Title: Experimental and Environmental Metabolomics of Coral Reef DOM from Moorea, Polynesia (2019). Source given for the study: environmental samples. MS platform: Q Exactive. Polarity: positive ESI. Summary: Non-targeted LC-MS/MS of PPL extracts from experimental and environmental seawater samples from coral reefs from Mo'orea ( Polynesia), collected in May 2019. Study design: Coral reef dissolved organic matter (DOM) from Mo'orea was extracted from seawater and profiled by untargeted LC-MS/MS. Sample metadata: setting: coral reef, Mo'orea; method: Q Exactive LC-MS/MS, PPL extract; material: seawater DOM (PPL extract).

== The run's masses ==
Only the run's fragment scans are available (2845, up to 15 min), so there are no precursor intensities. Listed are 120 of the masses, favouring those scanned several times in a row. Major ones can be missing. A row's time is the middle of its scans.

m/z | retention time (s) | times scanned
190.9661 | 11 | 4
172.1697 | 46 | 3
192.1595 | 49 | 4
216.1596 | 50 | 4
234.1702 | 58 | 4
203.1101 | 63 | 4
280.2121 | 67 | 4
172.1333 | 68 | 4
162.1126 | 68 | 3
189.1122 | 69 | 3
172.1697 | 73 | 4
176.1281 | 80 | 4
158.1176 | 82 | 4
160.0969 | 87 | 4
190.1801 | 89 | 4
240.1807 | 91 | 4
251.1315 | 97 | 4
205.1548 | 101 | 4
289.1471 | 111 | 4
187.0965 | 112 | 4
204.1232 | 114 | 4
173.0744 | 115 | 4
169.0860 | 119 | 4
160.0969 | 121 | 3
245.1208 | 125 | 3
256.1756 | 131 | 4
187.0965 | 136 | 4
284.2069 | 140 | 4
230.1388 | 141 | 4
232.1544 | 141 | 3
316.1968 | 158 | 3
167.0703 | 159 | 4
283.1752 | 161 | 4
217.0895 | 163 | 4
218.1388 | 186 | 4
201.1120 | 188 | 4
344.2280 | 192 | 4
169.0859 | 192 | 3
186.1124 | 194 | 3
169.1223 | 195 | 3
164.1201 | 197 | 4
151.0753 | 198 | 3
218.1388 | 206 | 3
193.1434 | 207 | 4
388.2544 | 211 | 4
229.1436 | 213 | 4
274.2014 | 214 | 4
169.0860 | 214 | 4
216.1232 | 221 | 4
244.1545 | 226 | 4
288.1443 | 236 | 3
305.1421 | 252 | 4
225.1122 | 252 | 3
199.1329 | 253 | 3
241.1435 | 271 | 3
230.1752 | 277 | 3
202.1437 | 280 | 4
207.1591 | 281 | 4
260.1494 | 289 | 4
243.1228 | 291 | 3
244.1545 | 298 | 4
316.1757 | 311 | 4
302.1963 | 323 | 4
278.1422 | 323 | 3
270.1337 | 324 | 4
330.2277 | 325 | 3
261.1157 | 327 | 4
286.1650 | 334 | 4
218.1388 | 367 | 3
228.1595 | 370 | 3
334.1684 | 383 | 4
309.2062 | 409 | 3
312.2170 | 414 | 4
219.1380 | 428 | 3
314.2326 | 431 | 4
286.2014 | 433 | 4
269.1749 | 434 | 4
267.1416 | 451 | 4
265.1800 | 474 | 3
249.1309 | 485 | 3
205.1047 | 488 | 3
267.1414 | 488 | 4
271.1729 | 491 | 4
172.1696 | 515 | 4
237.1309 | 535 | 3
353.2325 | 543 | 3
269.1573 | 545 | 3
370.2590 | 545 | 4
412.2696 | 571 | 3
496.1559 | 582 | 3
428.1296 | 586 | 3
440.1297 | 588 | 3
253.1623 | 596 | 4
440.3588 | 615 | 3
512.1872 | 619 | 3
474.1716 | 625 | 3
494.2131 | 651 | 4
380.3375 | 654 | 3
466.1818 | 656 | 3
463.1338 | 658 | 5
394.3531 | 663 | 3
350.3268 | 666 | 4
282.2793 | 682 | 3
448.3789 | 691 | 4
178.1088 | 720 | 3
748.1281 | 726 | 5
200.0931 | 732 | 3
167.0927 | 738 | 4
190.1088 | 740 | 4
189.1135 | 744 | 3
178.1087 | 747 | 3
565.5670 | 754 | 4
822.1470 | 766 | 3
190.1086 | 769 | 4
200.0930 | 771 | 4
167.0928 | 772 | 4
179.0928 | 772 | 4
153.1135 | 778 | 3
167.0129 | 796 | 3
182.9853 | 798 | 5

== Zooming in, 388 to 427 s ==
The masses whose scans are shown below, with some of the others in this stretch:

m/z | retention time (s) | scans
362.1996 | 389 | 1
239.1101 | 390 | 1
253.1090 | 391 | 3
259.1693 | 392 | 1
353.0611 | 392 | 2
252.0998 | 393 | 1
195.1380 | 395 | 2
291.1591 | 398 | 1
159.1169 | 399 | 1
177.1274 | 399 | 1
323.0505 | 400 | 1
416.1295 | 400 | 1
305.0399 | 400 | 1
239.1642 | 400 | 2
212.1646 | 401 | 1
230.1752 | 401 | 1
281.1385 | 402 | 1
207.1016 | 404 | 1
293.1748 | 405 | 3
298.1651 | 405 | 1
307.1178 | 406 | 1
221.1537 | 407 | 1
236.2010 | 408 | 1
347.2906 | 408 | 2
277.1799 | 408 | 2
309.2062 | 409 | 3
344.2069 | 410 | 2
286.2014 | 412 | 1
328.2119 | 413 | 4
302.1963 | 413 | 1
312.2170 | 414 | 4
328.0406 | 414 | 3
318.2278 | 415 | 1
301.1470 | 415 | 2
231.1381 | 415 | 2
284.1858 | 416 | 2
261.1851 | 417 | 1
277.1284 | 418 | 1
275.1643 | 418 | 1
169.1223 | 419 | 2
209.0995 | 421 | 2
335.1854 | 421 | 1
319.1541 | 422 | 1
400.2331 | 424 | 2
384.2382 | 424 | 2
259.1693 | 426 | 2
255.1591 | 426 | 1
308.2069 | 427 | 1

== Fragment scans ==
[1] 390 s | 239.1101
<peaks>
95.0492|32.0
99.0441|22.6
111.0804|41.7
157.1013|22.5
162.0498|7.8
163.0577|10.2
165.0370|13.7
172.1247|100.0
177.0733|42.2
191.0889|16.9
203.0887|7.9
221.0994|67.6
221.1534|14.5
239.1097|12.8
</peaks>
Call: Ion formula C13H19O2S+; adduct and structure open. (p = 0.97).
Fragment ions: 239.1097 precursor | 221.0994 C13H17OS+ | 203.0887 C13H15S+ | 191.0889 C12H15S+ | 177.0733 C11H13S+ | 172.1247 C13H16+• | 165.0370 C9H9OS+ | 163.0577 C10H11S+ | 157.1013 C12H13+ | 111.0804 C7H11O+ | 99.0441 C5H7O2+ | 95.0492 C6H7O+

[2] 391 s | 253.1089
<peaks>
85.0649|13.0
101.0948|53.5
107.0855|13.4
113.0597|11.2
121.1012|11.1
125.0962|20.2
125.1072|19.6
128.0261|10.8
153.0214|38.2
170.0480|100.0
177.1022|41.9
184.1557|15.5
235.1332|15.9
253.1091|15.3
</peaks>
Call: Formula candidates: C14H13N4O+ 0.35. Low-mass fragments fit 125.1072 C7H13N2+, 125.0962 C8H13O+, 113.0597 C6H9O2+, 107.0855 C8H11+, 85.0649 C5H9O+.

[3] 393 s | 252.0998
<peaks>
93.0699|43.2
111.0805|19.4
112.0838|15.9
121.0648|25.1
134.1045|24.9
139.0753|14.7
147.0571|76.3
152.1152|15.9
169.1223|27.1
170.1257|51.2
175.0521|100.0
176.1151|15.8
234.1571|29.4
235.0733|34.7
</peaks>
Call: Ion C10H19ClNO4+, likely [M+NH4]+ of C10H15ClO4; structure open. (p = 0.95).
Fragment ions: 235.0733 C10H16ClO4+ | 175.0521 C8H12ClO2+ | 169.1223 C10H17O2+ | 147.0571 C7H12ClO+ | 139.0753 C8H11O2+ | 121.0648 C8H9O+ | 111.0805 C7H11O+ | 93.0699 C7H9+

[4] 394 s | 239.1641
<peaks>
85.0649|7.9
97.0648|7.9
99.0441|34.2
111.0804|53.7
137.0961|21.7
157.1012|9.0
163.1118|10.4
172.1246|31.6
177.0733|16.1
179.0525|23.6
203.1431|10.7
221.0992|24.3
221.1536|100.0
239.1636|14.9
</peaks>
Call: Ion formula C14H23O3+; adduct and structure open. (p = 1.00).
Fragment ions: 239.1636 precursor | 221.1536 C14H21O2+ | 203.1431 C14H19O+ | 172.1246 C13H16+• | 163.1118 C11H15O+ | 157.1012 C12H13+ | 137.0961 C9H13O+ | 111.0804 C7H11O+ | 99.0441 C5H7O2+ | 97.0648 C6H9O+ | 85.0649 C5H9O+

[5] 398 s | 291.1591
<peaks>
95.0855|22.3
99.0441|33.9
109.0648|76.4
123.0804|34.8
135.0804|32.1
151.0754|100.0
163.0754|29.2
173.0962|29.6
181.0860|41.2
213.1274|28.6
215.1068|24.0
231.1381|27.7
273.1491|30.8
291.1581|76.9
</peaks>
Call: Ion formula C17H23O4+; adduct and structure open. (p = 1.00).
Fragment ions: 291.1581 precursor | 273.1491 C17H21O3+ | 231.1381 C15H19O2+ | 215.1068 C14H15O2+ | 213.1274 C15H17O+ | 181.0860 C10H13O3+ | 173.0962 C12H13O+ | 163.0754 C10H11O2+ | 151.0754 C9H11O2+ | 109.0648 C7H9O+ | 99.0441 C5H7O2+ | 95.0855 C7H11+

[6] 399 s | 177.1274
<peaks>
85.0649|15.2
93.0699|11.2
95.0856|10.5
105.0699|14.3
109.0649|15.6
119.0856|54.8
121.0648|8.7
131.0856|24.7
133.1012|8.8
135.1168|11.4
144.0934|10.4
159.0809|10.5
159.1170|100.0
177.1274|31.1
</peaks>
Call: Ion formula C12H17O+; adduct and structure open. (p = 1.00).
Fragment ions: 177.1274 precursor | 159.1170 C12H15+ | 144.0934 C11H12+• | 135.1168 C10H15+ | 131.0856 C10H11+ | 121.0648 C8H9O+ | 119.0856 C9H11+ | 109.0649 C7H9O+ | 105.0699 C8H9+ | 95.0856 C7H11+ | 93.0699 C7H9+ | 85.0649 C5H9O+

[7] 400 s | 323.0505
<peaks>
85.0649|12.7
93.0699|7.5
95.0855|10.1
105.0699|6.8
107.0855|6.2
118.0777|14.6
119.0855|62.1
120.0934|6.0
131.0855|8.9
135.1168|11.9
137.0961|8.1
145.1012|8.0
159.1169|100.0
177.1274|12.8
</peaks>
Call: Formula candidates: C16H16ClO3S+ 0.10. Low-mass fragments fit 119.0855 C9H11+, 107.0855 C8H11+, 105.0699 C8H9+, 95.0855 C7H11+, 93.0699 C7H9+, 85.0649 C5H9O+.

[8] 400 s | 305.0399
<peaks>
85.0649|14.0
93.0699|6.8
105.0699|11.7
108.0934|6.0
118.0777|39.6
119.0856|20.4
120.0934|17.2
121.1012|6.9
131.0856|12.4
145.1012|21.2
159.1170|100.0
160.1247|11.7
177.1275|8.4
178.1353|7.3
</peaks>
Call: Low-mass fragments fit 93.0699 C7H9+, 85.0649 C5H9O+.

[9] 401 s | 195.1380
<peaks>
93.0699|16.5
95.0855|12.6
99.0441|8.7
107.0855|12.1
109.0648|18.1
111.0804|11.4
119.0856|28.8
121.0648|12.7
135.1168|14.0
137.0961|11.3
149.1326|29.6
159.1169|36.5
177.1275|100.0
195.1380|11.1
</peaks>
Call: Ion formula C12H19O2+; adduct and structure open. (p = 1.00).
Fragment ions: 195.1380 precursor | 177.1275 C12H17O+ | 159.1169 C12H15+ | 149.1326 C11H17+ | 137.0961 C9H13O+ | 135.1168 C10H15+ | 121.0648 C8H9O+ | 119.0856 C9H11+ | 111.0804 C7H11O+ | 109.0648 C7H9O+ | 107.0855 C8H11+ | 99.0441 C5H7O2+ | 95.0855 C7H11+ | 93.0699 C7H9+

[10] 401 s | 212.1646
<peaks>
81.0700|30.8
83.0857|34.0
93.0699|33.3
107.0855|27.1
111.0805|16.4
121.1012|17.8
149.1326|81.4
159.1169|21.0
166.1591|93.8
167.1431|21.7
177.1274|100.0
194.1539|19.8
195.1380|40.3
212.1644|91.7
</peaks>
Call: Ion formula C12H22NO2+; adduct and structure open. (p = 0.99).
Fragment ions: 212.1644 precursor | 195.1380 C12H19O2+ | 194.1539 C12H20NO+ | 177.1274 C12H17O+ | 167.1431 C11H19O+ | 166.1591 C11H20N+ | 159.1169 C12H15+ | 149.1326 C11H17+ | 111.0805 C7H11O+ | 107.0855 C8H11+ | 93.0699 C7H9+ | 83.0857 C6H11+ | 81.0700 C6H9+

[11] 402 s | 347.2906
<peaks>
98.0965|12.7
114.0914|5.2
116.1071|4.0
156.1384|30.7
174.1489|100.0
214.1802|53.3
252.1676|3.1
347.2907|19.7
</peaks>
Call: Ion formula C18H39N2O4+; adduct and structure open. (p = 0.92).
Fragment ions: 347.2907 precursor | 214.1802 C12H24NO2+ | 174.1489 C9H20NO2+ | 156.1384 C9H18NO+ | 114.0914 C6H12NO+ | 98.0965 C6H12N+

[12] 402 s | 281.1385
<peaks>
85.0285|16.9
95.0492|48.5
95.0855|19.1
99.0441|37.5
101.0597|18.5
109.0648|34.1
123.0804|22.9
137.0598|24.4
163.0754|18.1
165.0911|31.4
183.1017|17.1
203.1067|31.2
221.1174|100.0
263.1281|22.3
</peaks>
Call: Ion formula C15H21O5+; adduct and structure open. (p = 1.00).
Fragment ions: 263.1281 C15H19O4+ | 221.1174 C13H17O3+ | 203.1067 C13H15O2+ | 183.1017 C10H15O3+ | 165.0911 C10H13O2+ | 163.0754 C10H11O2+ | 137.0598 C8H9O2+ | 109.0648 C7H9O+ | 101.0597 C5H9O2+ | 99.0441 C5H7O2+ | 95.0855 C7H11+ | 95.0492 C6H7O+ | 85.0285 C4H5O2+

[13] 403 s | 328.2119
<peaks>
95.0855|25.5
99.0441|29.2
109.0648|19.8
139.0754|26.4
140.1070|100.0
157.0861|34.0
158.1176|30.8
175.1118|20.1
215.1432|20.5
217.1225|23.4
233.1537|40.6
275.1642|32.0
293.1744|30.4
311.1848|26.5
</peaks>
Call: Ion formula C17H30NO5+; adduct and structure open. (p = 0.93).
Fragment ions: 311.1848 C17H27O5+ | 293.1744 C17H25O4+ | 275.1642 C17H23O3+ | 233.1537 C15H21O2+ | 217.1225 C14H17O2+ | 215.1432 C15H19O+ | 175.1118 C12H15O+ | 158.1176 C8H16NO2+ | 157.0861 C8H13O3+ | 140.1070 C8H14NO+ | 139.0754 C8H11O2+ | 109.0648 C7H9O+ | 99.0441 C5H7O2+ | 95.0855 C7H11+

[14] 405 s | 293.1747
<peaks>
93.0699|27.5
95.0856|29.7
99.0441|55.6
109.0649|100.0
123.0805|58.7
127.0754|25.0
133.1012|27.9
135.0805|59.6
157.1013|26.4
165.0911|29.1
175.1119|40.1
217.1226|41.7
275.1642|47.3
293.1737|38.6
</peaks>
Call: Ion formula C17H25O4+; adduct and structure open. (p = 1.00).
Fragment ions: 293.1737 precursor | 275.1642 C17H23O3+ | 217.1226 C14H17O2+ | 175.1119 C12H15O+ | 165.0911 C10H13O2+ | 157.1013 C12H13+ | 127.0754 C7H11O2+ | 109.0649 C7H9O+ | 99.0441 C5H7O2+ | 95.0856 C7H11+ | 93.0699 C7H9+

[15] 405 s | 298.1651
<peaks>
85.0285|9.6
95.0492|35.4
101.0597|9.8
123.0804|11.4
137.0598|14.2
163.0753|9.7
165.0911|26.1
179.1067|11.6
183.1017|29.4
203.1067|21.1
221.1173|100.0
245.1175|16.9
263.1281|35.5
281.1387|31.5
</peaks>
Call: Ion C15H24NO5+, likely [M+NH4]+ of C15H20O5; structure open. (p = 0.99).
Fragment ions: 281.1387 C15H21O5+ | 263.1281 C15H19O4+ | 245.1175 C15H17O3+ | 221.1173 C13H17O3+ | 203.1067 C13H15O2+ | 183.1017 C10H15O3+ | 179.1067 C11H15O2+ | 165.0911 C10H13O2+ | 163.0753 C10H11O2+ | 137.0598 C8H9O2+ | 101.0597 C5H9O2+ | 95.0492 C6H7O+ | 85.0285 C4H5O2+

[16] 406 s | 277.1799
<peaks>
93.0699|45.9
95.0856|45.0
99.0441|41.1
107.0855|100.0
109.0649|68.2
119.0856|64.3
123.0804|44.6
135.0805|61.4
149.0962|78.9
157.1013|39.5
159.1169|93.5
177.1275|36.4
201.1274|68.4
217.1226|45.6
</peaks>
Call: Ion formula C17H25O3+; adduct and structure open. (p = 1.00).
Fragment ions: 217.1226 C14H17O2+ | 201.1274 C14H17O+ | 177.1275 C12H17O+ | 159.1169 C12H15+ | 157.1013 C12H13+ | 119.0856 C9H11+ | 109.0649 C7H9O+ | 107.0855 C8H11+ | 99.0441 C5H7O2+ | 95.0856 C7H11+ | 93.0699 C7H9+

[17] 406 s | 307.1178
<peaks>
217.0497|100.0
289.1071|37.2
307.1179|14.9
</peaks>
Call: Ion C16H19O6+, likely [M+H]+ of C16H18O6; structure open. (p = 0.94).
Fragment ions: 307.1179 precursor | 289.1071 C16H17O5+ | 217.0497 C12H9O4+

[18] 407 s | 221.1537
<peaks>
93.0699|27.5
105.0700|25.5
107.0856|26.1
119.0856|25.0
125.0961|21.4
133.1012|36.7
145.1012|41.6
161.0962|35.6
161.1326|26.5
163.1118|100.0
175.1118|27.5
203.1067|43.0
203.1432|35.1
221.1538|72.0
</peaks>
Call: Ion formula C14H21O2+; adduct and structure open. (p = 1.00).
Fragment ions: 221.1538 precursor | 203.1432 C14H19O+ | 175.1118 C12H15O+ | 163.1118 C11H15O+ | 161.1326 C12H17+ | 161.0962 C11H13O+ | 125.0961 C8H13O+ | 119.0856 C9H11+ | 107.0856 C8H11+ | 105.0700 C8H9+ | 93.0699 C7H9+

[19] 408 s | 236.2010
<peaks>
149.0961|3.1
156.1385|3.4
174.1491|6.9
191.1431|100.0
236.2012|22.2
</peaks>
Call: Ion formula C15H26NO+; adduct and structure open. (p = 1.00).
Fragment ions: 236.2012 precursor | 191.1431 C13H19O+

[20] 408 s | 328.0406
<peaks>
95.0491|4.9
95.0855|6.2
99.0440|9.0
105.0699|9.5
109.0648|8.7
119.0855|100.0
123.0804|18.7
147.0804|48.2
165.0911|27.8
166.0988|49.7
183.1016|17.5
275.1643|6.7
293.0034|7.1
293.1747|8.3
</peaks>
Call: Formula candidates: C14H15ClNO4S+ 0.35. Low-mass fragments fit 119.0855 C9H11+, 109.0648 C7H9O+, 105.0699 C8H9+, 99.0440 C5H7O2+, 95.0855 C7H11+.

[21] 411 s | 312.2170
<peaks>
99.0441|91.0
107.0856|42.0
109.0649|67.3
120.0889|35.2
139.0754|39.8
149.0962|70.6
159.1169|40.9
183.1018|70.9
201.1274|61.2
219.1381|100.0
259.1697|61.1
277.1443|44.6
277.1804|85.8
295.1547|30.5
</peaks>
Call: Ion C17H30NO4+, likely [M+NH4]+ of C17H26O4; structure open. (p = 0.91).
Fragment ions: 277.1804 C17H25O3+ | 259.1697 C17H23O2+ | 219.1381 C14H19O2+ | 201.1274 C14H17O+ | 183.1018 C10H15O3+ | 159.1169 C12H15+ | 139.0754 C8H11O2+ | 109.0649 C7H9O+ | 107.0856 C8H11+ | 99.0441 C5H7O2+

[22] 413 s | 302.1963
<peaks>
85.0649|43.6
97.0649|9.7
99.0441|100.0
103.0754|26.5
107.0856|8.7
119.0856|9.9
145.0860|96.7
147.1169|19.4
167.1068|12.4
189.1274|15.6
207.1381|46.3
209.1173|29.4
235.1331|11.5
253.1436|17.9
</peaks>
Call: Ion C15H28NO5+, likely [M+NH4]+ of C15H24O5; structure open. (p = 0.99).
Fragment ions: 253.1436 C14H21O4+ | 235.1331 C14H19O3+ | 209.1173 C12H17O3+ | 207.1381 C13H19O2+ | 189.1274 C13H17O+ | 167.1068 C10H15O2+ | 147.1169 C11H15+ | 119.0856 C9H11+ | 107.0856 C8H11+ | 103.0754 C5H11O2+ | 99.0441 C5H7O2+ | 97.0649 C6H9O+ | 85.0649 C5H9O+

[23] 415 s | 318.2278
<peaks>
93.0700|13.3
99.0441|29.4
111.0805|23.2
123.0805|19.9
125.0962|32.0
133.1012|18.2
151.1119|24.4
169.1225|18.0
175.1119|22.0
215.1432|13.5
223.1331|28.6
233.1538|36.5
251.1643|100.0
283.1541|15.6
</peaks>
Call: Ion C16H32NO5+, likely [M+NH4]+ of C16H28O5; structure open. (p = 0.90).
Fragment ions: 251.1643 C15H23O3+ | 233.1538 C15H21O2+ | 223.1331 C13H19O3+ | 215.1432 C15H19O+ | 169.1225 C10H17O2+ | 151.1119 C10H15O+ | 125.0962 C8H13O+ | 111.0805 C7H11O+ | 99.0441 C5H7O2+ | 93.0700 C7H9+

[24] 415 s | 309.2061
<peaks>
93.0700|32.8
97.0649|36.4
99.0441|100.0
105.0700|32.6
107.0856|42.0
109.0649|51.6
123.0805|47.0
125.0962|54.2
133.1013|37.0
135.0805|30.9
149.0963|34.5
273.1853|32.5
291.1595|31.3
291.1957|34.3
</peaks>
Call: Ion formula C18H29O4+; adduct and structure open. (p = 0.98).
Fragment ions: 291.1957 C18H27O3+ | 273.1853 C18H25O2+ | 125.0962 C8H13O+ | 109.0649 C7H9O+ | 107.0856 C8H11+ | 105.0700 C8H9+ | 99.0441 C5H7O2+ | 97.0649 C6H9O+ | 93.0700 C7H9+

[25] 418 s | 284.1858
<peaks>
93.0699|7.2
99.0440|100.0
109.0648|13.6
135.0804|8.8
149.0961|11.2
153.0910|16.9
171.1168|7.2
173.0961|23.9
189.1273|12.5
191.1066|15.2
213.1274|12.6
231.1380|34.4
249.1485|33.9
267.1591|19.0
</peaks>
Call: Ion C15H26NO4+, likely [M+NH4]+ of C15H22O4; structure open. (p = 0.99).
Fragment ions: 267.1591 C15H23O4+ | 249.1485 C15H21O3+ | 231.1380 C15H19O2+ | 213.1274 C15H17O+ | 191.1066 C12H15O2+ | 189.1273 C13H17O+ | 173.0961 C12H13O+ | 171.1168 C13H15+ | 153.0910 C9H13O2+ | 109.0648 C7H9O+ | 99.0440 C5H7O2+ | 93.0699 C7H9+

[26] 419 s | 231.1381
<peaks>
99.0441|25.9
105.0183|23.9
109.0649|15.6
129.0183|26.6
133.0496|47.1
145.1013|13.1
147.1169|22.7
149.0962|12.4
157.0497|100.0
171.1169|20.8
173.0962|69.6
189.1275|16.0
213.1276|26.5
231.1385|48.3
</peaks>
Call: Ion formula C15H19O2+; adduct and structure open. (p = 0.91).
Fragment ions: 231.1385 precursor | 213.1276 C15H17O+ | 189.1275 C13H17O+ | 173.0962 C12H13O+ | 171.1169 C13H15+ | 147.1169 C11H15+ | 109.0649 C7H9O+ | 99.0441 C5H7O2+

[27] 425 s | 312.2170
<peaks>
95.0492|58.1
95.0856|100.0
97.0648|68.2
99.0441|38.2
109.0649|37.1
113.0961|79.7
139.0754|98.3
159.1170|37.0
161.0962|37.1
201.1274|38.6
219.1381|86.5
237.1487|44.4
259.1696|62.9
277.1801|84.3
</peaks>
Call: Ion C17H30NO4+, likely [M+NH4]+ of C17H26O4; structure open. (p = 0.96).
Fragment ions: 277.1801 C17H25O3+ | 259.1696 C17H23O2+ | 237.1487 C14H21O3+ | 219.1381 C14H19O2+ | 201.1274 C14H17O+ | 161.0962 C11H13O+ | 159.1170 C12H15+ | 139.0754 C8H11O2+ | 113.0961 C7H13O+ | 109.0649 C7H9O+ | 99.0441 C5H7O2+ | 97.0648 C6H9O+ | 95.0856 C7H11+ | 95.0492 C6H7O+

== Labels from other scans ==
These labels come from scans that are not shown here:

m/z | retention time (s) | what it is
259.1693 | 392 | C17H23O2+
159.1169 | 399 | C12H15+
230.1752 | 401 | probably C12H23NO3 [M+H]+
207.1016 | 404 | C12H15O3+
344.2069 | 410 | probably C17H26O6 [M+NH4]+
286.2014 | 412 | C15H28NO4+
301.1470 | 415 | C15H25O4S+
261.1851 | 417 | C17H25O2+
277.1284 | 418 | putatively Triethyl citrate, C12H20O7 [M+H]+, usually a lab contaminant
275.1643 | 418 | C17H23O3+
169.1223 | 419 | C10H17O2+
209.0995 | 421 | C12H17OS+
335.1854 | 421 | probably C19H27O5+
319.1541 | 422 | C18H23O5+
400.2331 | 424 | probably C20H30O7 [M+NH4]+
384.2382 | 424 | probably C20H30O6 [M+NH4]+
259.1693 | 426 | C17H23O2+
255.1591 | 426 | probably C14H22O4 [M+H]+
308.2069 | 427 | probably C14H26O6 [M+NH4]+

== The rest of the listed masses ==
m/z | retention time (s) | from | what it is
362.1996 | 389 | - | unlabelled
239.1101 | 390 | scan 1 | C13H19O2S+
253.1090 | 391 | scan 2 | unlabelled
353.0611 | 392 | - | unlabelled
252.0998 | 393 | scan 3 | probably C10H15ClO4 [M+NH4]+
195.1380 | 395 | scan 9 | C12H19O2+
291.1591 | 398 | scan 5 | C17H23O4+
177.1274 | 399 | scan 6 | C12H17O+
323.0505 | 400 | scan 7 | unlabelled
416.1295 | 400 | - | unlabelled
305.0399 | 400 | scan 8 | unlabelled
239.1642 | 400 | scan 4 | C14H23O3+
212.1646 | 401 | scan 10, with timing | probably [M+H-H2O]+ of the molecule that gives 230.1752 (C12H23NO3)
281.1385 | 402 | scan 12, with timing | probably [M+H]+ of the molecule that gives 298.1651 (C15H20O5)
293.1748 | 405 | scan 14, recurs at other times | C17H25O4+ (perhaps background, or a peak's tail)
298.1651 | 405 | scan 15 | probably C15H20O5 [M+NH4]+
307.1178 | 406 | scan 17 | probably C16H18O6 [M+H]+
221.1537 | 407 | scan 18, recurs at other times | C14H21O2+ (perhaps background, or a peak's tail)
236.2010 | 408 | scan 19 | C15H26NO+
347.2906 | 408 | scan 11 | C18H39N2O4+
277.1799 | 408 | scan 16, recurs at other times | C17H25O3+ (perhaps background, or a peak's tail)
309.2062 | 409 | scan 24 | C18H29O4+
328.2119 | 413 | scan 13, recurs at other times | C17H30NO5+ (perhaps background, or a peak's tail)
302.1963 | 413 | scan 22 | probably C15H24O5 [M+NH4]+
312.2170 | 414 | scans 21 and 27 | probably C17H26O4 [M+NH4]+
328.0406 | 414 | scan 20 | unlabelled
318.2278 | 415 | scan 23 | probably C16H28O5 [M+NH4]+
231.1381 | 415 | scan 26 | C15H19O2+
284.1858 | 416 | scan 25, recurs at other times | probably C15H22O4 [M+NH4]+ (perhaps background, or a peak's tail)

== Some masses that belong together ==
- At 401 s, 2 masses probably come from one molecule, C12H23NO3: 230.1752 [M+H]+ and 212.1646 [M+H-H2O]+.
- At 405 s, 2 masses probably come from one molecule, C15H20O5: 298.1651 [M+NH4]+ and 281.1385 [M+H]+.